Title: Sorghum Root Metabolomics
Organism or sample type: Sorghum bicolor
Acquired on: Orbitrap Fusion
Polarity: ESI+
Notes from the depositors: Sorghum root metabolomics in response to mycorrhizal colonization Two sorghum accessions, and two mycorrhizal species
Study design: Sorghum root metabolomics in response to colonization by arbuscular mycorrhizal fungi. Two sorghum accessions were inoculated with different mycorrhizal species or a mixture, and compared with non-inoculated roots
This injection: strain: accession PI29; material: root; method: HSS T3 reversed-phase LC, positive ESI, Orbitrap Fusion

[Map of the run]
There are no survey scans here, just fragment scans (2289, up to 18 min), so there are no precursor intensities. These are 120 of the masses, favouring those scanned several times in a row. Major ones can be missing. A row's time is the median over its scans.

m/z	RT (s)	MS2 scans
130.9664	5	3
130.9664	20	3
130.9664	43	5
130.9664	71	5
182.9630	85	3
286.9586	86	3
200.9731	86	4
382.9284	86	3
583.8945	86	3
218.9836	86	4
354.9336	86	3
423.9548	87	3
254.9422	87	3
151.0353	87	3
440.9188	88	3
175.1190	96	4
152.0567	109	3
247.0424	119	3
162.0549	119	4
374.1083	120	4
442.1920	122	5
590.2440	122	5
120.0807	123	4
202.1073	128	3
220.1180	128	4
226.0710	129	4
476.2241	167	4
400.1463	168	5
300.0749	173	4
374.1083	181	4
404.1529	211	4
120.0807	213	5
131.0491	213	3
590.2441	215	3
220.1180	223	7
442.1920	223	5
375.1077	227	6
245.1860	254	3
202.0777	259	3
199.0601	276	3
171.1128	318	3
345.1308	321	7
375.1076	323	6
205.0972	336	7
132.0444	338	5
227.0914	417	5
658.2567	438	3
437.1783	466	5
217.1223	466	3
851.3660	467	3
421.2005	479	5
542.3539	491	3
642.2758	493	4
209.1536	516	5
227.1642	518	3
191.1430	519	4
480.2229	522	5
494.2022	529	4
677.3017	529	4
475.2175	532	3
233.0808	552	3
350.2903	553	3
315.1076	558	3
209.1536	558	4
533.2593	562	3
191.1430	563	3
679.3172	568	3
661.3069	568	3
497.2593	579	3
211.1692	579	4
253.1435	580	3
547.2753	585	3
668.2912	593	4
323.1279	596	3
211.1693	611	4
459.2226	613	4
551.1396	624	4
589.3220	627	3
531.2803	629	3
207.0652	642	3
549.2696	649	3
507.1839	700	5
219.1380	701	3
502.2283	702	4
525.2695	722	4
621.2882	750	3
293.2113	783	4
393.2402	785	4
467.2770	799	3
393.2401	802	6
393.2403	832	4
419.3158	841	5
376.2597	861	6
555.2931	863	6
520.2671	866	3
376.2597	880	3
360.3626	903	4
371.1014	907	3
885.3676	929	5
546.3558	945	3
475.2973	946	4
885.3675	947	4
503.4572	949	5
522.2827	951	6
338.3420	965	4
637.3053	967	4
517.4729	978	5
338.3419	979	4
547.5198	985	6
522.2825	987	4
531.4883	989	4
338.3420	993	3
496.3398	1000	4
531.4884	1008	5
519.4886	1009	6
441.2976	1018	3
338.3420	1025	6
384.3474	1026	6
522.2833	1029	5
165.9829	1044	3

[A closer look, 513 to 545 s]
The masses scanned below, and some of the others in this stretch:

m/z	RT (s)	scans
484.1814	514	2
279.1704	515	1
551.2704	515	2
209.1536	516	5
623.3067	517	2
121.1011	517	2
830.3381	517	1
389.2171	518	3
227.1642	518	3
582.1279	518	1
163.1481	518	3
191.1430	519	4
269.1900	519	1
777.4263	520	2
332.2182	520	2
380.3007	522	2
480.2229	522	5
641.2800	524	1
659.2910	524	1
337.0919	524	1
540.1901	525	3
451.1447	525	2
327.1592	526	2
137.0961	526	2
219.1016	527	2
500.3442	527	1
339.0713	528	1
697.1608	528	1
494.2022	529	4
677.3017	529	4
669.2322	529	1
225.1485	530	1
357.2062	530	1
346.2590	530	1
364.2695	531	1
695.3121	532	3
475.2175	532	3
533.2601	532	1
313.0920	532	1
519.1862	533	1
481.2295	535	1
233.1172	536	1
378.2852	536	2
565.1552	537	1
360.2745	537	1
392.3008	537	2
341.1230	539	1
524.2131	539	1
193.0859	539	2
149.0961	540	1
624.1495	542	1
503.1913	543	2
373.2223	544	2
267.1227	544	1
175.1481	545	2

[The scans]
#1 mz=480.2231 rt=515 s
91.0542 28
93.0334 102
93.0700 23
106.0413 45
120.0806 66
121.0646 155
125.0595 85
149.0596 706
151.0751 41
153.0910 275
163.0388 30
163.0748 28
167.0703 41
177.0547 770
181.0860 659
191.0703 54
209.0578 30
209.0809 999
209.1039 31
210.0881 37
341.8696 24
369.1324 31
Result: Ion C24H34NO9+, likely [M+NH4]+ of C24H30O9; structure open. Estimated probability 0.97.
Peak formulas, by exact mass:
- 93.0334 C6H5O+
- 121.0646 C8H9O+
- 125.0595 C7H9O2+
- 149.0596 C9H9O2+
- 151.0751 C9H11O2+
- 153.0910 C9H13O2+
- 167.0703 C9H11O3+
- 177.0547 C10H9O3+
- 181.0860 C10H13O3+
- 191.0703 C11H11O3+
- 209.0809 C11H13O4+

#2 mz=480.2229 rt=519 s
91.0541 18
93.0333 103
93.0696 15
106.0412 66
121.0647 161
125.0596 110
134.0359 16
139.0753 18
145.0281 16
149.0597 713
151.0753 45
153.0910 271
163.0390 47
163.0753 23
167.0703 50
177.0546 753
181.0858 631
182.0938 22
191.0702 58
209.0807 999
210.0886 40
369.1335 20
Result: Ion C24H34NO9+, likely [M+NH4]+ of C24H30O9; structure open. Estimated probability 0.97.
Peak formulas, by exact mass:
- 93.0333 C6H5O+
- 121.0647 C8H9O+
- 125.0596 C7H9O2+
- 149.0597 C9H9O2+
- 151.0753 C9H11O2+
- 153.0910 C9H13O2+
- 163.0390 C9H7O3+
- 167.0703 C9H11O3+
- 177.0546 C10H9O3+
- 181.0858 C10H13O3+
- 191.0702 C11H11O3+
- 209.0807 C11H13O4+

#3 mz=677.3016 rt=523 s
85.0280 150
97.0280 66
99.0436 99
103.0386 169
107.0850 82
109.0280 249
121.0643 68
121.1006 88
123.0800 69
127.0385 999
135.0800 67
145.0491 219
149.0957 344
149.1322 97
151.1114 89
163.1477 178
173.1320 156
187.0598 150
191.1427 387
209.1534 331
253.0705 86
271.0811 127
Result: Ion C31H49O16+, likely [M+H]+ of C31H48O16; structure open. Estimated probability 0.80.
Peak formulas, by exact mass:
- 85.0280 C4H5O2+
- 97.0280 C5H5O2+
- 99.0436 C5H7O2+
- 103.0386 C4H7O3+
- 107.0850 C8H11+
- 109.0280 C6H5O2+
- 121.0643 C8H9O+
- 121.1006 C9H13+
- 123.0800 C8H11O+
- 127.0385 C6H7O3+
- 135.0800 C9H11O+
- 145.0491 C6H9O4+
- 149.0957 C10H13O+
- 149.1322 C11H17+
- 151.1114 C10H15O+
- 163.1477 C12H19+
- 173.1320 C13H17+
- 187.0598 C8H11O5+
- 191.1427 C13H19O+
- 209.1534 C13H21O2+
- 253.0705 C12H13O6+
- 271.0811 C12H15O7+

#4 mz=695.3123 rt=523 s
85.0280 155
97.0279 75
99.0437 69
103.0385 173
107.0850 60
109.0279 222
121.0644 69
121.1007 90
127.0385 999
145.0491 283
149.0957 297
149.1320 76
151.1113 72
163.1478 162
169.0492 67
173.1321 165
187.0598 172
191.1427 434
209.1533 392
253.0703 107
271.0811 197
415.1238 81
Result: Ion C31H51O17+, likely [M+H]+ of C31H50O17; structure open. Estimated probability 0.95. Likely class: Saccharolipids.
Peak formulas, by exact mass:
- 85.0280 C4H5O2+
- 97.0279 C5H5O2+
- 99.0437 C5H7O2+
- 103.0385 C4H7O3+
- 107.0850 C8H11+
- 109.0279 C6H5O2+
- 121.0644 C8H9O+
- 121.1007 C9H13+
- 127.0385 C6H7O3+
- 145.0491 C6H9O4+
- 149.0957 C10H13O+
- 149.1320 C11H17+
- 151.1113 C10H15O+
- 163.1478 C12H19+
- 169.0492 C8H9O4+
- 173.1321 C13H17+
- 187.0598 C8H11O5+
- 191.1427 C13H19O+
- 209.1533 C13H21O2+
- 253.0703 C12H13O6+
- 271.0811 C12H15O7+

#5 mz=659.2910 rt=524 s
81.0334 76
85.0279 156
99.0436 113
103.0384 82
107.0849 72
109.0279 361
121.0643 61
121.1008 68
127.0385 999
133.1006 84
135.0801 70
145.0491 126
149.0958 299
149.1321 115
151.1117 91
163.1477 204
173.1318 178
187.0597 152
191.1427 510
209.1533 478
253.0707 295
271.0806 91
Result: Comes out with scan 3, and the two masses fit one molecule, C31H48O16, as [M+H]+ there and [M+H-H2O]+ here. So this ion is probably C31H47O15+.
Peak formulas, by exact mass:
- 81.0334 C5H5O+
- 85.0279 C4H5O2+
- 99.0436 C5H7O2+
- 103.0384 C4H7O3+
- 107.0849 C8H11+
- 109.0279 C6H5O2+
- 121.0643 C8H9O+
- 121.1008 C9H13+
- 127.0385 C6H7O3+
- 133.1006 C10H13+
- 135.0801 C9H11O+
- 145.0491 C6H9O4+
- 149.0958 C10H13O+
- 149.1321 C11H17+
- 151.1117 C10H15O+
- 163.1477 C12H19+
- 173.1318 C13H17+
- 187.0597 C8H11O5+
- 191.1427 C13H19O+
- 209.1533 C13H21O2+
- 253.0707 C12H13O6+
- 271.0806 C12H15O7+

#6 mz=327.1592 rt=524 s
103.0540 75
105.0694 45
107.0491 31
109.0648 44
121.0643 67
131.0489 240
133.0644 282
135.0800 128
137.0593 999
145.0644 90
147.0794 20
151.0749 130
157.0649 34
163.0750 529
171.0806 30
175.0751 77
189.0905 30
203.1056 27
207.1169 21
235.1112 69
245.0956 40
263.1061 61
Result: The ion is C20H23O4+. Estimated probability 1.00.
Peak formulas, by exact mass:
- 103.0540 C8H7+
- 105.0694 C8H9+
- 109.0648 C7H9O+
- 121.0643 C8H9O+
- 131.0489 C9H7O+
- 133.0644 C9H9O+
- 135.0800 C9H11O+
- 137.0593 C8H9O2+
- 145.0644 C10H9O+
- 151.0749 C9H11O2+
- 163.0750 C10H11O2+
- 175.0751 C11H11O2+
- 235.1112 C17H15O+ loss of C3H8O3
- 245.0956 C18H13O+
- 263.1061 C18H15O2+

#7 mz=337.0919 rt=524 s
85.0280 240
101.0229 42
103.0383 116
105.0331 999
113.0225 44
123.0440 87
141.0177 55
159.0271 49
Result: Best ion formula, uncertain: C16H17O8+. Estimated probability 0.85.
Peak formulas, by exact mass:
- 85.0280 C4H5O2+
- 101.0229 C4H5O3+
- 103.0383 C4H7O3+
- 105.0331 C7H5O+
- 113.0225 C5H5O3+
- 123.0440 C7H7O2+
- 141.0177 C6H5O4+

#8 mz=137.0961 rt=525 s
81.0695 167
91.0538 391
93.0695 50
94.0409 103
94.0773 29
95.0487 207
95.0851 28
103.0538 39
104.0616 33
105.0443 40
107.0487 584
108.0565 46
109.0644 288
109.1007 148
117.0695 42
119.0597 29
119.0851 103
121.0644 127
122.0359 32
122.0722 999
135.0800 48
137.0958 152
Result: The ion is C9H13O+. Possibly formed in the source. Estimated probability 1.00.
Peak formulas, by exact mass:
- 81.0695 C6H9+ loss of C3H4O
- 91.0538 C7H7+ loss of C2H6O
- 93.0695 C7H9+ loss of C2H4O
- 94.0409 C6H6O+•
- 95.0487 C6H7O+ loss of C3H6
- 107.0487 C7H7O+ loss of C2H6
- 109.0644 C7H9O+ loss of C2H4
- 109.1007 C8H13+ loss of CO
- 119.0851 C9H11+ loss of H2O
- 121.0644 C8H9O+ loss of CH4
- 122.0722 C8H10O+•
- 137.0958 C9H13O+ precursor

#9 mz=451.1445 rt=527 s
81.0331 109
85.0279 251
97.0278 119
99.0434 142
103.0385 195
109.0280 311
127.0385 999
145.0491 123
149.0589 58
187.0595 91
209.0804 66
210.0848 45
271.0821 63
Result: The ion is C18H27O13+. Estimated probability 1.00.
Peak formulas, by exact mass:
- 81.0331 C5H5O+
- 85.0279 C4H5O2+
- 97.0278 C5H5O2+
- 99.0434 C5H7O2+
- 103.0385 C4H7O3+
- 109.0280 C6H5O2+
- 127.0385 C6H7O3+
- 145.0491 C6H9O4+
- 149.0589 C9H9O2+
- 187.0595 C8H11O5+
- 209.0804 C11H13O4+

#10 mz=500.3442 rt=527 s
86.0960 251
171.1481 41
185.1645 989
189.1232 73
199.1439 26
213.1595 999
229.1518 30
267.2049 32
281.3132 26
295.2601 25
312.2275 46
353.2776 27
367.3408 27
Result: Ion C24H46N5O6+, likely [M+H]+ of C24H45N5O6; structure open. Estimated probability 0.99.
Peak formulas, by exact mass:
- 86.0960 C5H12N+
- 171.1481 C9H19N2O+
- 185.1645 C10H21N2O+
- 189.1232 C8H17N2O3+
- 213.1595 C11H21N2O2+
- 312.2275 C16H30N3O3+
Candidates for C24H45N5O6 [M+H]+, with the chance of each:
- 6% CC(C)CC(N)C(=O)NC(C(=O)NC(C(=O)NC(CC(C)C)C(=O)NCC(=O)O)C(C)C)C(C)C (in silico)
- 4% CCC(C)C(NC(=O)C(N)C(C)C)C(=O)NC(C(=O)NC(C(=O)NCC(=O)O)C(C)CC)C(C)C
- 90% none of these

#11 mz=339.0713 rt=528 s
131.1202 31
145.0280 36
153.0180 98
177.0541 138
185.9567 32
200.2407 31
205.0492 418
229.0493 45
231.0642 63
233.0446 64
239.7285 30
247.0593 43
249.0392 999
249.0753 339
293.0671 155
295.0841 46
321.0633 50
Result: Ion C15H15O9+, likely [M+H]+ of C15H14O9; structure open. Estimated probability 0.98.
Peak formulas, by exact mass:
- 153.0180 C7H5O4+
- 177.0541 C10H9O3+
- 205.0492 C11H9O4+
- 229.0493 C13H9O4+
- 231.0642 C13H11O4+
- 233.0446 C12H9O5+
- 247.0593 C13H11O5+ loss of C2H4O4
- 249.0392 C12H9O6+ loss of C3H6O3
- 249.0753 C13H13O5+ loss of C2H2O4

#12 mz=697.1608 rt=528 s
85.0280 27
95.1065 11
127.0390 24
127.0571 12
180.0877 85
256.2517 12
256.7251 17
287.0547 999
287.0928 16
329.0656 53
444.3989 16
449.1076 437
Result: Ion C30H33O19+, likely [M+H]+ of C30H32O19; structure open. Estimated probability 0.95. Likely class: Flavonoids.
Peak formulas, by exact mass:
- 287.0547 C15H11O6+
- 449.1076 C21H21O11+
Candidates for C30H32O19 [M+H]+, with the chance of each:
- 9% O=C(O)CC(=O)OCC1OC(OCC2OC(Oc3c(-c4ccc(O)cc4)oc4cc(O)cc(O)c4c3=O)C(O)C(O)C2O)C(O)C(O)C1O (in silico)
- 4% O=C(O)CC(=O)OCC1OC(Oc2c(-c3ccc(OC4OC(CO)C(O)C(O)C4O)cc3)oc3cc(O)cc(O)c3c2=O)C(O)C(O)C1O (in silico)
- 4% Kaempferol 3-(6''-malonylglucoside)-7-glucoside, O=C(O)CC(=O)OCC1OC(Oc2c(-c3ccc(O)cc3)oc3cc(OC4OC(CO)C(O)C(O)C4O)cc(O)c3c2=O)C(O)C(O)C1O
- 83% none of these

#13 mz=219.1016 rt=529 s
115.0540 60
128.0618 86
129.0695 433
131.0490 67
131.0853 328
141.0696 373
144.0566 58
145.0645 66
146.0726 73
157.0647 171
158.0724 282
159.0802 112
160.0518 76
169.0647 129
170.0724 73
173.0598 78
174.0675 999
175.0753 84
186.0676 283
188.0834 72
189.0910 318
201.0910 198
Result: The ion is C13H15O3+. Possibly formed in the source. Estimated probability 1.00.
Peak formulas, by exact mass:
- 115.0540 C9H7+
- 129.0695 C10H9+ loss of C3H6O3
- 131.0490 C9H7O+ loss of C4H8O2
- 131.0853 C10H11+ loss of C3H4O3
- 141.0696 C11H9+ loss of C2H6O3
- 145.0645 C10H9O+ loss of C3H6O2
- 157.0647 C11H9O+ loss of C2H6O2
- 158.0724 C11H10O+•
- 159.0802 C11H11O+ loss of C2H4O2
- 169.0647 C12H9O+
- 173.0598 C11H9O2+ loss of C2H6O
- 174.0675 C11H10O2+•
- 175.0753 C11H11O2+ loss of C2H4O
- 186.0676 C12H10O2+•
- 189.0910 C12H13O2+ loss of CH2O
- 201.0910 C13H13O2+ loss of H2O

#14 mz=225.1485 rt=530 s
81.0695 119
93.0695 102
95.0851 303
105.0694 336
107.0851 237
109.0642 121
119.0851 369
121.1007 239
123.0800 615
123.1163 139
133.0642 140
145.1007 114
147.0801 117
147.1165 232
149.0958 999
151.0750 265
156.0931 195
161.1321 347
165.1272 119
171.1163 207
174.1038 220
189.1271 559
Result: Ion C13H21O3+, likely [M+H]+ of C13H20O3; structure open. Estimated probability 0.96.
Peak formulas, by exact mass:
- 81.0695 C6H9+
- 93.0695 C7H9+
- 95.0851 C7H11+
- 105.0694 C8H9+
- 107.0851 C8H11+
- 109.0642 C7H9O+
- 119.0851 C9H11+
- 121.1007 C9H13+
- 123.0800 C8H11O+
- 123.1163 C9H15+
- 145.1007 C11H13+
- 147.0801 C10H11O+
- 147.1165 C11H15+ loss of C2H6O3
- 149.0958 C10H13O+ loss of C3H8O2
- 151.0750 C9H11O2+ loss of C4H10O
- 156.0931 C12H12+•
- 161.1321 C12H17+ loss of CH2O2 + H2O
- 165.1272 C11H17O+ loss of C2H4O2
- 171.1163 C13H15+ loss of 3 H2O
- 174.1038 C12H14O+•
- 189.1271 C13H17O+ loss of 2 H2O

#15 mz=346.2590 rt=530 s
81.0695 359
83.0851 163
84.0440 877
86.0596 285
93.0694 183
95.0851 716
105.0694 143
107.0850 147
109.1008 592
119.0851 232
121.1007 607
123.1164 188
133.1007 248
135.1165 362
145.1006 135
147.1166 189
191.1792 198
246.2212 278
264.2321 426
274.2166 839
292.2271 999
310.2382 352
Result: Ion C18H36NO5+, likely [M+H]+ of C18H35NO5; structure open. Estimated probability 0.94.
Peak formulas, by exact mass:
- 81.0695 C6H9+
- 83.0851 C6H11+
- 84.0440 C4H6NO+
- 86.0596 C4H8NO+
- 93.0694 C7H9+
- 95.0851 C7H11+
- 105.0694 C8H9+
- 107.0850 C8H11+
- 109.1008 C8H13+
- 119.0851 C9H11+
- 121.1007 C9H13+
- 123.1164 C9H15+
- 133.1007 C10H13+
- 135.1165 C10H15+
- 145.1006 C11H13+
- 147.1166 C11H15+
- 246.2212 C17H28N+
- 264.2321 C17H30NO+
- 292.2271 C18H30NO2+ loss of 3 H2O

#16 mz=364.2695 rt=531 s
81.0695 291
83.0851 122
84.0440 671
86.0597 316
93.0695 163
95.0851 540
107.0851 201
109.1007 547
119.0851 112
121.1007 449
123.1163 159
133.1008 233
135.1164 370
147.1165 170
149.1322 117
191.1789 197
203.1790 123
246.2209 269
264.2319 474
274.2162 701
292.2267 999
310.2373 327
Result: Ion C18H38NO6+, likely [M+H]+ of C18H37NO6; structure open. Estimated probability 0.98.
Peak formulas, by exact mass:
- 81.0695 C6H9+
- 83.0851 C6H11+
- 84.0440 C4H6NO+
- 86.0597 C4H8NO+
- 93.0695 C7H9+
- 95.0851 C7H11+
- 107.0851 C8H11+
- 109.1007 C8H13+
- 119.0851 C9H11+
- 121.1007 C9H13+
- 123.1163 C9H15+
- 133.1008 C10H13+
- 135.1164 C10H15+
- 147.1165 C11H15+
- 149.1322 C11H17+
- 191.1789 C14H23+
- 203.1790 C15H23+
- 246.2209 C17H28N+
- 264.2319 C17H30NO+
- 274.2162 C18H28NO+
- 292.2267 C18H30NO2+
- 310.2373 C18H32NO3+ loss of 3 H2O
Candidates for C18H37NO6 [M+H]+, with the chance of each:
- 23% OCCCC(O)CCCCCCCCC(O)C1NC(CO)C(O)C1O
- 6% OCCCCC(O)CCCCCCCC(O)C1NC(CO)C(O)C1O (in silico)
- 4% OCCCC(O)C(O)CCCCCCCCC1NC(CO)C(O)C1O
- 67% none of these

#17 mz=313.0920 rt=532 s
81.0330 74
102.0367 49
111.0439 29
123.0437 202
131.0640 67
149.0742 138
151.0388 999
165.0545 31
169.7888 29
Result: Best ion formula, uncertain: C14H17O8+. Estimated probability 0.76.
Peak formulas, by exact mass:
- 81.0330 C5H5O+
- 123.0437 C7H7O2+
- 151.0388 C8H7O3+

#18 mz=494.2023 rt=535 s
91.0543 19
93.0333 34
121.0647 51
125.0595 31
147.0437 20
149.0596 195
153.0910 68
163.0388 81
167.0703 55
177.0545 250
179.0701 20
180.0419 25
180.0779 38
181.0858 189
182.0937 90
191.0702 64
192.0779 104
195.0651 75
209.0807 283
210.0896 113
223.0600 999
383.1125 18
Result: Ion C24H32NO10+, likely [M+NH4]+ of C24H28O10; structure open. Estimated probability 0.99.
Peak formulas, by exact mass:
- 121.0647 C8H9O+
- 149.0596 C9H9O2+
- 153.0910 C9H13O2+
- 163.0388 C9H7O3+
- 167.0703 C9H11O3+
- 177.0545 C10H9O3+
- 181.0858 C10H13O3+
- 191.0702 C11H11O3+
- 192.0779 C11H12O3+•
- 195.0651 C10H11O4+
- 209.0807 C11H13O4+
- 223.0600 C11H11O5+
Candidates for C24H28O10 [M+NH4]+, with the chance of each:
- 8% COc1cc(C(=O)C(COC(C)=O)Oc2c(OC)cc(C)cc2OC)cc(OC)c1OC(C)=O
- 4% COc1cc(C(OC(C)=O)C(C)Oc2c(OC)cc(C=CC(=O)O)cc2OC)cc(OC)c1O (in silico)
- 88% none of these

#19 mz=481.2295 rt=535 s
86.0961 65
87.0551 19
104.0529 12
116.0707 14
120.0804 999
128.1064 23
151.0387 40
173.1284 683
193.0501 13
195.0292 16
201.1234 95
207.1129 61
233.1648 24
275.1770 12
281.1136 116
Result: Ion C22H33N4O8+, likely [M+H]+ of C22H32N4O8; structure open. Estimated probability 1.00. Likely class: Polypeptides.
Peak formulas, by exact mass:
- 86.0961 C5H12N+
- 120.0804 C8H10N+
- 173.1284 C8H17N2O2+
- 201.1234 C9H17N2O3+
- 207.1129 C11H15N2O2+
Candidates for C22H32N4O8 [M+H]+, with the chance of each:
- 15% CC(C)CC(NC(=O)C(N)CO)C(=O)NC(Cc1ccccc1)C(=O)NC(CC(=O)O)C(=O)O (in silico)
- 6% CCC(C)C(NC(=O)C(N)CO)C(=O)NC(Cc1ccccc1)C(=O)NC(CC(=O)O)C(=O)O (in silico)
- 79% none of these

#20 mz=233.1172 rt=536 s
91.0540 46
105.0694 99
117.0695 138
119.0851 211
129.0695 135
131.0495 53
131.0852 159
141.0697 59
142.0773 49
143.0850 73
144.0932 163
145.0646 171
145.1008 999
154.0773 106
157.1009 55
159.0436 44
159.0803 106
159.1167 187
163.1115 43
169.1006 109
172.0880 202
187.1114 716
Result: Ion C14H17O3+, likely [M+H]+ of C14H16O3; structure open. Estimated probability 0.92.
Peak formulas, by exact mass:
- 91.0540 C7H7+
- 105.0694 C8H9+
- 117.0695 C9H9+
- 119.0851 C9H11+
- 129.0695 C10H9+
- 131.0495 C9H7O+
- 131.0852 C10H11+
- 141.0697 C11H9+ loss of C3H8O3
- 143.0850 C11H11+ loss of C3H6O3
- 144.0932 C11H12+•
- 145.0646 C10H9O+ loss of C4H8O2
- 145.1008 C11H13+ loss of C3H4O3
- 154.0773 C12H10+•
- 157.1009 C12H13+ loss of C2H4O3
- 159.0436 C10H7O2+ loss of C4H10O
- 159.0803 C11H11O+ loss of C3H6O2
- 159.1167 C12H15+ loss of C2H2O3
- 163.1115 C11H15O+ loss of C3H2O2
- 169.1006 C13H13+ loss of CH2O2 + H2O
- 172.0880 C12H12O+•
- 187.1114 C13H15O+ loss of CH2O2

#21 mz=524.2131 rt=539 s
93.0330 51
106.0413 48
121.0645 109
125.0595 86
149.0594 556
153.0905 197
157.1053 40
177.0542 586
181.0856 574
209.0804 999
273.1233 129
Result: The ion is C25H34NO11+. Estimated probability 0.99.
Peak formulas, by exact mass:
- 93.0330 C6H5O+
- 121.0645 C8H9O+
- 125.0595 C7H9O2+
- 149.0594 C9H9O2+
- 153.0905 C9H13O2+
- 177.0542 C10H9O3+
- 181.0856 C10H13O3+
- 209.0804 C11H13O4+

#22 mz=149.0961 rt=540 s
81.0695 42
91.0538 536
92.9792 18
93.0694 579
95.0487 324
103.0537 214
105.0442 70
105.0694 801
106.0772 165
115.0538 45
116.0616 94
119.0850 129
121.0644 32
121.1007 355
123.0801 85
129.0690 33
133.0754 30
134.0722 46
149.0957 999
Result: The ion is C10H13O+. Estimated probability 1.00.
Peak formulas, by exact mass:
- 81.0695 C6H9+ loss of C4H4O
- 91.0538 C7H7+ loss of C3H6O
- 93.0694 C7H9+ loss of C3H4O
- 95.0487 C6H7O+ loss of C4H6
- 103.0537 C8H7+ loss of C2H6O
- 105.0694 C8H9+ loss of C2H4O
- 106.0772 C8H10+•
- 115.0538 C9H7+
- 116.0616 C9H8+•
- 119.0850 C9H11+ loss of CH2O
- 121.1007 C9H13+ loss of CO
- 123.0801 C8H11O+ loss of C2H2
- 149.0957 C10H13O+ precursor

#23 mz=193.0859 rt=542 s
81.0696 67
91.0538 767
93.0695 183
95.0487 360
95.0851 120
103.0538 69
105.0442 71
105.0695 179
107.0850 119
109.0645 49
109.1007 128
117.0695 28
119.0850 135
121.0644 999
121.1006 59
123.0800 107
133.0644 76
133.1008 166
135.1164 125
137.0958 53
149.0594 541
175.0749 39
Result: The ion is C11H13O3+. Estimated probability 1.00.
Peak formulas, by exact mass:
- 81.0696 C6H9+
- 91.0538 C7H7+
- 93.0695 C7H9+
- 95.0487 C6H7O+ loss of C5H6O2
- 95.0851 C7H11+ loss of C4H2O3
- 103.0538 C8H7+ loss of C3H6O3
- 105.0695 C8H9+ loss of C3H4O3
- 107.0850 C8H11+ loss of C3H2O3
- 109.0645 C7H9O+ loss of C4H4O2
- 109.1007 C8H13+ loss of C3O3
- 119.0850 C9H11+ loss of C2H2O3
- 121.0644 C8H9O+ loss of C3H4O2
- 121.1006 C9H13+ loss of C2O3
- 123.0800 C8H11O+ loss of C3H2O2
- 133.0644 C9H9O+ loss of C2H4O2
- 137.0958 C9H13O+ loss of C2O2
- 149.0594 C9H9O2+ loss of C2H4O

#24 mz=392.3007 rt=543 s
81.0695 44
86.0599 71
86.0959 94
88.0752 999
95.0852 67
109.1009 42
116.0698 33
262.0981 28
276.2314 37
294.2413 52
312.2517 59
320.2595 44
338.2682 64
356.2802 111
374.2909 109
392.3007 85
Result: Ion C20H42NO6+, likely [M+H]+ of C20H41NO6; structure open. Estimated probability 0.87.
Peak formulas, by exact mass:
- 81.0695 C6H9+
- 86.0599 C4H8NO+
- 86.0959 C5H12N+
- 88.0752 C4H10NO+
- 95.0852 C7H11+
- 109.1009 C8H13+
- 294.2413 C18H32NO2+
- 312.2517 C18H34NO3+
- 338.2682 C20H36NO3+ loss of 3 H2O
- 392.3007 C20H42NO6+ precursor

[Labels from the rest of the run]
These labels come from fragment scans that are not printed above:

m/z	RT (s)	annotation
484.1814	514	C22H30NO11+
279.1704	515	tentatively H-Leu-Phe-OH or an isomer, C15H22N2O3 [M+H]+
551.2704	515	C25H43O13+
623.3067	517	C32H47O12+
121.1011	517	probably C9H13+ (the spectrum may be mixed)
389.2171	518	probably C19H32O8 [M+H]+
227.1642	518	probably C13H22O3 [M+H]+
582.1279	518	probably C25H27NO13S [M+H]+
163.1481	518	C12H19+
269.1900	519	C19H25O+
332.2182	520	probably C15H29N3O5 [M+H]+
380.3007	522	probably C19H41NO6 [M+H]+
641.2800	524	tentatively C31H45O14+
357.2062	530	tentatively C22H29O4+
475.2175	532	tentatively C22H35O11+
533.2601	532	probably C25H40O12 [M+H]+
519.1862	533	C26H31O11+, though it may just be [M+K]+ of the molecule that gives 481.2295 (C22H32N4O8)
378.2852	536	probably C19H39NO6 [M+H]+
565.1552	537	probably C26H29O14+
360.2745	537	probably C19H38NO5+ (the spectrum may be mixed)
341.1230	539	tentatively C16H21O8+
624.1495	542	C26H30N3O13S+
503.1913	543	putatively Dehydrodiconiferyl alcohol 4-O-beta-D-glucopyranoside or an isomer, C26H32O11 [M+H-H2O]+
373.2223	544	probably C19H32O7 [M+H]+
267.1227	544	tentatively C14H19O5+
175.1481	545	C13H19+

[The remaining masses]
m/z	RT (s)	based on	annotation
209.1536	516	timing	probably [M+H-H2O]+ of the molecule that gives 227.1642 (C13H22O3)
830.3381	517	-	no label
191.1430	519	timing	probably [M+H-2H2O]+ of the molecule that gives 227.1642 (C13H22O3)
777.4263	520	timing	probably [2M+H]+ of the molecule that gives 389.2171 (C19H32O8)
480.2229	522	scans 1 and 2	probably C24H30O9 [M+NH4]+
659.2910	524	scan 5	C31H47O15+
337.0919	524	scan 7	tentatively C16H17O8+
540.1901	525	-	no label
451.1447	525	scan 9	C18H27O13+
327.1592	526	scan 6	C20H23O4+
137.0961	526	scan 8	C9H13O+
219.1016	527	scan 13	C13H15O3+
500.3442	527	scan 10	probably C24H45N5O6 [M+H]+
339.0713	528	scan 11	probably C15H14O9 [M+H]+
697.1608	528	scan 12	probably C30H32O19 [M+H]+
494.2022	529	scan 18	probably C24H28O10 [M+NH4]+
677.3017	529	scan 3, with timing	probably [M+H-H2O]+ of the molecule that gives 695.3121 (C31H50O17)
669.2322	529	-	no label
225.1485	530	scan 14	probably C13H20O3 [M+H]+
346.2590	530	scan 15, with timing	probably [M+H-H2O]+ of the molecule that gives 364.2695 (C18H37NO6)
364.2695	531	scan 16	probably C18H37NO6 [M+H]+
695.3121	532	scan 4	probably C31H50O17 [M+H]+
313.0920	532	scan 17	tentatively C14H17O8+
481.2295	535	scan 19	probably C22H32N4O8 [M+H]+
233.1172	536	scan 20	probably C14H16O3 [M+H]+
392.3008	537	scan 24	probably C20H41NO6 [M+H]+
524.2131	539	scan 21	C25H34NO11+
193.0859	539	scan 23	C11H13O3+
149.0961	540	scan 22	C10H13O+

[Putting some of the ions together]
- At 518 s, 2 masses probably come from one molecule, C19H32O8: 389.2171 [M+H]+ and 777.4263 [2M+H]+.
- At 518 s, 3 masses probably come from one molecule, C13H22O3: 227.1642 [M+H]+, 209.1536 [M+H-H2O]+ and 191.1430 [M+H-2H2O]+.
- At 531 s, 2 masses probably come from one molecule, C18H37NO6: 364.2695 [M+H]+ and 346.2590 [M+H-H2O]+.
- At 532 s, 2 masses probably come from one molecule, C31H50O17: 695.3121 [M+H]+ and 677.3017 [M+H-H2O]+.